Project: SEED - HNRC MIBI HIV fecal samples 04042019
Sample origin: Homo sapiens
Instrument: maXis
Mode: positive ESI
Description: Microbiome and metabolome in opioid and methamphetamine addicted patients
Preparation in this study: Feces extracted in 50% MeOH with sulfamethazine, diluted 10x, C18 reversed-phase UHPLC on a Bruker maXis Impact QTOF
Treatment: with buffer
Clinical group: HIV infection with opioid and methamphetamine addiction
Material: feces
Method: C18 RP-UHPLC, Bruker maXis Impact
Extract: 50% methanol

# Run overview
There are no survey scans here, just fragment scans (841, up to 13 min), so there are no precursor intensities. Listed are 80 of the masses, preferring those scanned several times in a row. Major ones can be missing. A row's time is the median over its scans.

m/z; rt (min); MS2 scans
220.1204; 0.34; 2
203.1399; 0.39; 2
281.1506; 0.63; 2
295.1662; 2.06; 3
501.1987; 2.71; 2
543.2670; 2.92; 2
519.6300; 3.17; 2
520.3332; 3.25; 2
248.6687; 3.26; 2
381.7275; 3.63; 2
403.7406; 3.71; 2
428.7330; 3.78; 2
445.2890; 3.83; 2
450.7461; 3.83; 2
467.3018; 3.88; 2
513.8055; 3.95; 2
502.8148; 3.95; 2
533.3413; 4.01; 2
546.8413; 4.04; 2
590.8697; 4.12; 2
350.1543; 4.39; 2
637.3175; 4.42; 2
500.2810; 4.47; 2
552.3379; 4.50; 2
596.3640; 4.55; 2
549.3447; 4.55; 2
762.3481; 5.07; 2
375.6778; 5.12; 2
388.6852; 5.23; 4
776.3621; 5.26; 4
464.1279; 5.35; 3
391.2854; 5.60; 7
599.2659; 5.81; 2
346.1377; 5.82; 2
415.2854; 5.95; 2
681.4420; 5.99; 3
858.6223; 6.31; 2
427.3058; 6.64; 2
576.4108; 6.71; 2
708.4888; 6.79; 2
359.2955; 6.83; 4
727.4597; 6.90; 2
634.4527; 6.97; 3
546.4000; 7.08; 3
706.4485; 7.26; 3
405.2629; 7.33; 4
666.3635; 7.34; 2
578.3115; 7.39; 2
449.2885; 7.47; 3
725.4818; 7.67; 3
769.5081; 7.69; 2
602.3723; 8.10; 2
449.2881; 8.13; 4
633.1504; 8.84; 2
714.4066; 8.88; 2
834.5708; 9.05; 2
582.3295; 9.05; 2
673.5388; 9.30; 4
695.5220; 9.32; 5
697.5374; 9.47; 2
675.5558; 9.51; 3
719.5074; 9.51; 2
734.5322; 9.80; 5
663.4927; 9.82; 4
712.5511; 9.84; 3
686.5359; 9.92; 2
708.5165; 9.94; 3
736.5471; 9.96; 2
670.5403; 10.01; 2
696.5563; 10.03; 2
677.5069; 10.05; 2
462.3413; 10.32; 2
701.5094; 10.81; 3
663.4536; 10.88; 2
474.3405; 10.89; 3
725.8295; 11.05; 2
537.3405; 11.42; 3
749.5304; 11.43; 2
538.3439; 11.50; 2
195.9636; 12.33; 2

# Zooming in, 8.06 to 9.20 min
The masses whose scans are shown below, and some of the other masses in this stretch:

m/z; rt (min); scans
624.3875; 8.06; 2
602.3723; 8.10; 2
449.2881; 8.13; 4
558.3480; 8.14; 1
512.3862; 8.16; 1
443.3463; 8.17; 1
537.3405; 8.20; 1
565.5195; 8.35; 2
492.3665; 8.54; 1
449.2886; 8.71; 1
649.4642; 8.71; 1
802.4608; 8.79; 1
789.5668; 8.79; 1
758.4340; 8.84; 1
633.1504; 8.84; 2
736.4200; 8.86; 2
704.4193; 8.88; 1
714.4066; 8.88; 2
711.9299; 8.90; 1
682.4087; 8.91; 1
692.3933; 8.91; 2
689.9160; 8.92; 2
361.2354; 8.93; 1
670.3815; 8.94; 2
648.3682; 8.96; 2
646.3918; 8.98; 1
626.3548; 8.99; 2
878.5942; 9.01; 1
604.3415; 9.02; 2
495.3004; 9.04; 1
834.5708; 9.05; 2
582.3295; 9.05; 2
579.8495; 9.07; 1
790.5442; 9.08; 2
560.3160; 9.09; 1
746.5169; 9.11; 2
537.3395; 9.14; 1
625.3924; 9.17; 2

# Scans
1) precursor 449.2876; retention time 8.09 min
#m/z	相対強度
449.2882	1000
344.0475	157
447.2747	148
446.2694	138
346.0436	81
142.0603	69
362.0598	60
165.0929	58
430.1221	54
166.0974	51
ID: Tentative composition C24H42NaO6+. Another ion of the same compound would help confirm this.

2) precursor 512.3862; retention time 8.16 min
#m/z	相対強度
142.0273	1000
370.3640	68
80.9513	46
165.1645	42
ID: Ion C29H55NO4P+, likely [M+H]+ of C29H54NO4P; structure open. A better scan would help confirm this. Estimated probability 0.71.
Peaks:
  142.0273: C2H9NO4P+
  165.1645: C12H21+
Possible structures for C29H54NO4P [M+H]+ (probability):
  CC(C)CCCC(C)C1CCC2C3CCC4CC(OP(=O)(O)OCCN)CCC4(C)C3CCC12C (in silico) 0.10
  other 0.90

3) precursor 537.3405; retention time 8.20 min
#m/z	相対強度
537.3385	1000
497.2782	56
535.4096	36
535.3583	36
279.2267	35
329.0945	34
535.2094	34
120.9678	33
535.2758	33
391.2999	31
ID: Likely siloxane background ion. A better scan would help confirm this. Estimated probability 0.93.

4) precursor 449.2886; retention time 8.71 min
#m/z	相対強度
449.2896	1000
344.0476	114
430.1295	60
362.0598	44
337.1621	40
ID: Tentative composition C24H42NaO6+. Another ion of the same compound would help confirm this.

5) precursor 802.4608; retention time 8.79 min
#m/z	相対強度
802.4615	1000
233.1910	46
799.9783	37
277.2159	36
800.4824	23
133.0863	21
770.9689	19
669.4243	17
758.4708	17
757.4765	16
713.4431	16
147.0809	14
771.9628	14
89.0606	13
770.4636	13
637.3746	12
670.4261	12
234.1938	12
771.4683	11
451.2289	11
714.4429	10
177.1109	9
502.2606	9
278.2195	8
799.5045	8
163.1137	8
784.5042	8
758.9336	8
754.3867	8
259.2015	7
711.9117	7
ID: Losses from the precursor: CO2 to 758.4708. By mass alone: 163.1137 C11H15O+, 89.0606 C4H9O2+. Possible markers: 89.0606 (polyethylene glycol unit).

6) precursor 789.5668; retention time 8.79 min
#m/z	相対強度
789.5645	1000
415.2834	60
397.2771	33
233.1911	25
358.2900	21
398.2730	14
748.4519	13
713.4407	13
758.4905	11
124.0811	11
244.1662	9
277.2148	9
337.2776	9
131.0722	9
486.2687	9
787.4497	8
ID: Ion C48H78NaO7+, likely [M+Na]+ of C48H78O7; structure open. A better scan would help confirm this. Estimated probability 0.74.
Peaks:
  131.0722: C6H11O3+
  233.1911: C16H25O+
  277.2148: C16H30NaO2+
  337.2776: C21H37O3+
  358.2900: C24H38O2+•
  415.2834: C24H40NaO4+
  789.5645: precursor
Possible structures for C48H78O7 [M+Na]+ (probability):
  CC(CCC(=O)O)C1CCC2C3C(O)CC4CC(OC(=O)CCC(C)C5CCC6C7CCC8CC(O)CCC8(C)C7CC(O)C56C)CCC4(C)C3CCC12C 0.21
  CC(CCC(=O)OC1CCC2(C)C(C1)CC(O)C1C2CCC2(C)C(C(C)CCC(=O)O)CCC12)C1CCC2C3C(O)CC4CC(O)CCC4(C)C3CCC12C 0.09
  CC(CCC(=O)OC1CC2CC(O)CCC2(C)C2CCC3(C)C(C(C)CCC(=O)O)CCC3C12)C1CCC2C3C(O)CC4CC(O)CCC4(C)C3CCC12C 0.05
  CC(CCC(=O)OC(=O)CCC(C)C1CCC2C3C(O)CC4CC(O)CCC4(C)C3CCC12C)C1CCC2C3C(O)CC4CC(O)CCC4(C)C3CCC12C 0.03
  CC(CCC(=O)OC1CCC2(C)C(CCC3C2CC(O)C2(C)C(C(C)CCC(=O)O)CCC32)C1)C1CCC2C3CCC4CC(O)CCC4(C)C3CC(O)C12C 0.03
  other 0.59

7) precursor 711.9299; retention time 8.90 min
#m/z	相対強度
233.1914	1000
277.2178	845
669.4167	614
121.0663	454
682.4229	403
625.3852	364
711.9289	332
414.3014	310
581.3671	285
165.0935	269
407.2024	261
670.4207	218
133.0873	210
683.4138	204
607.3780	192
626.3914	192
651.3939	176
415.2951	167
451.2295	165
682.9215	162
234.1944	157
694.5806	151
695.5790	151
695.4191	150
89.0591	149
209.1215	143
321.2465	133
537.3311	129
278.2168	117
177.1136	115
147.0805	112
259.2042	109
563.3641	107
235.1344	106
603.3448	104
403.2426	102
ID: By mass alone: 133.0873 C6H13O3+, 121.0663 C8H9O+. Possible markers: 133.0873 (polyethylene glycol unit).

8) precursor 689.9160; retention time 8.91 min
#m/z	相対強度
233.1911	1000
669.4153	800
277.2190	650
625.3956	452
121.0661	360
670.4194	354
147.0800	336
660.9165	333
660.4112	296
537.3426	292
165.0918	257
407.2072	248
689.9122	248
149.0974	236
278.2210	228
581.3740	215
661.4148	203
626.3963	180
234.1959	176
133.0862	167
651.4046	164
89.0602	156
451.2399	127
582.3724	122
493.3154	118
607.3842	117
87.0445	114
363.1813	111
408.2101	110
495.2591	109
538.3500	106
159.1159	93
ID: By mass alone: 121.0661 C8H9O+, 89.0602 C4H9O2+, 87.0445 C4H7O2+. Possible markers: 89.0602 (polyethylene glycol unit).

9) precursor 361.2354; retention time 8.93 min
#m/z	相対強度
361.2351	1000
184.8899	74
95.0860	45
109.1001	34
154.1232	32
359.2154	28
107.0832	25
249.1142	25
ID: Tentative composition C20H34NaO4+.

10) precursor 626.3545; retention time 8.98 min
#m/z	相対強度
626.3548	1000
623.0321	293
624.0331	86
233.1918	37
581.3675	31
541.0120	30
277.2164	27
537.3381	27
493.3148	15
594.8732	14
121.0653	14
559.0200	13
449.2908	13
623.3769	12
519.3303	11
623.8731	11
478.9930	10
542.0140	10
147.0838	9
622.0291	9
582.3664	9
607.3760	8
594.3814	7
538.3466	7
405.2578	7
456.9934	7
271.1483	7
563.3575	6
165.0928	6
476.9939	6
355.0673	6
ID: Tentative composition C32H52NO11+. A better scan would help confirm this.

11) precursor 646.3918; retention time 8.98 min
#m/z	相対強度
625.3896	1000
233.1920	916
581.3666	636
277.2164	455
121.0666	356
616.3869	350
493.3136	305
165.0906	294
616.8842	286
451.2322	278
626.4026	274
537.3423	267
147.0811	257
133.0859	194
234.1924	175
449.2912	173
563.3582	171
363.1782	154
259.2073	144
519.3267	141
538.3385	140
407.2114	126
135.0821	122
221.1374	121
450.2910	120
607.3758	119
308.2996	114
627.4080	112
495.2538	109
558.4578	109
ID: Losses from the precursor: CH2O to 616.3869. By mass alone: 135.0821 C9H11O+, 121.0666 C8H9O+.

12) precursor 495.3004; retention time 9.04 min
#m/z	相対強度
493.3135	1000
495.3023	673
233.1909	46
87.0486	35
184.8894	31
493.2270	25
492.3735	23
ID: Tentative composition C33H39N2O2+. A better scan would help confirm this. Much of the strong signal is not assigned to this ion.

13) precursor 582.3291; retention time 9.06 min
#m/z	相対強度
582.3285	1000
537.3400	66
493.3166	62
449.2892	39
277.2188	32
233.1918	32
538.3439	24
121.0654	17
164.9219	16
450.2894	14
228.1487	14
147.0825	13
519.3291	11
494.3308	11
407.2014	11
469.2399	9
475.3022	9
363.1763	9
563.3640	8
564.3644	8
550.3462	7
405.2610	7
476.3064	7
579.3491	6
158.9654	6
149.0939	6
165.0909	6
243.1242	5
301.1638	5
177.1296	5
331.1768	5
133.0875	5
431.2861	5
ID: Losses from the precursor: C5H8O4 to 450.2894. By mass alone: 133.0875 C6H13O3+.

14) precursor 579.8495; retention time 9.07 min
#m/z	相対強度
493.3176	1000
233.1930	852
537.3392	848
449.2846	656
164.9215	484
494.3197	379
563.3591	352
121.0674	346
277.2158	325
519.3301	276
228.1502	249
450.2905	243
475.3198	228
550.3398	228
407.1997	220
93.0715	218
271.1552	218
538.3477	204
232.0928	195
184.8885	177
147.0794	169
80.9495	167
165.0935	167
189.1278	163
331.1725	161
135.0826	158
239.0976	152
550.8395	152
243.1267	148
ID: By mass alone: 135.0826 C9H11O+, 93.0715 C7H9+.

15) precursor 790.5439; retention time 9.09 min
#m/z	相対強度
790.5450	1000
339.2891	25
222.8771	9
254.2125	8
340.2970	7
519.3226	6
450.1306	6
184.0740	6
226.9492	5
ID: Tentative composition C45H77NO8P+. A better scan would help confirm this.

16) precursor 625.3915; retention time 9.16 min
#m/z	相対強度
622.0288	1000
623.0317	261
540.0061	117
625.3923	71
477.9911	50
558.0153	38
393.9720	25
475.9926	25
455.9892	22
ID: Tentative composition C32H58NaO10+. Another ion of the same compound would help confirm this. Much of the strong signal is not assigned to this ion.

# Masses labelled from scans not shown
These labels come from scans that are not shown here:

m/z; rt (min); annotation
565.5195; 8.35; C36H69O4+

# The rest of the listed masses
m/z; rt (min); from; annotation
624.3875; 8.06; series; likely a PEG-type polymer or detergent, one of a series with steps of C2H4O
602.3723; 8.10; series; likely a PEG-type polymer or detergent, one of a series with steps of C2H4O
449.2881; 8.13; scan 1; tentatively C24H42NaO6+, in a PEG-type series, so probably a contaminant
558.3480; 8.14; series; likely a PEG-type polymer or detergent, one of a series with steps of C2H4O
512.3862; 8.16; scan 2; probably C29H54NO4P [M+H]+
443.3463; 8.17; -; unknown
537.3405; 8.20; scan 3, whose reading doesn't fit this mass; likely a PEG-type polymer or detergent, one of a series with steps of C2H4O
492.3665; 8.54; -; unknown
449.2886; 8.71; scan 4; tentatively C24H42NaO6+
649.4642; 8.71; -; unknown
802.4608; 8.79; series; likely a PEG-type polymer or detergent, one of a series with steps of C2H4O
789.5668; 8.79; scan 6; probably C48H78O7 [M+Na]+
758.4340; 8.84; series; likely a PEG-type polymer or detergent, one of a series with steps of C2H4O
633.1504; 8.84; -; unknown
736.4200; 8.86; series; likely a PEG-type polymer or detergent, one of a series with steps of C2H4O
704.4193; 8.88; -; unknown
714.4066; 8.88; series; likely a PEG-type polymer or detergent, one of a series with steps of C2H4O
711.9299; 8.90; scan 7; unknown
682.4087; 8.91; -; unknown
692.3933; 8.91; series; likely a PEG-type polymer or detergent, one of a series with steps of C2H4O
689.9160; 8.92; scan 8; unknown
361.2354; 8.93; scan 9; tentatively C20H34NaO4+
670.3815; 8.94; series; likely a PEG-type polymer or detergent, one of a series with steps of C2H4O
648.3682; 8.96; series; likely a PEG-type polymer or detergent, one of a series with steps of C2H4O
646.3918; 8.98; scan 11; unknown
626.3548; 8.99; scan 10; tentatively C32H52NO11+, in a PEG-type series, so probably a contaminant
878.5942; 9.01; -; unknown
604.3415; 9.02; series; likely a PEG-type polymer or detergent, one of a series with steps of C2H4O
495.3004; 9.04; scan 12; tentatively C33H39N2O2+ (the spectrum may be mixed)
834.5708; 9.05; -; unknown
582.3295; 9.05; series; likely a PEG-type polymer or detergent, one of a series with steps of C2H4O
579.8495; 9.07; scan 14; unknown
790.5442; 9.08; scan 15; tentatively C45H77NO8P+
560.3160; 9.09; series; likely a PEG-type polymer or detergent, one of a series with steps of C2H4O
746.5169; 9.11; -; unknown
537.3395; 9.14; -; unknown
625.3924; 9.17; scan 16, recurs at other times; tentatively C32H58NaO10+ (the spectrum may be mixed) (perhaps background, or a peak's tail)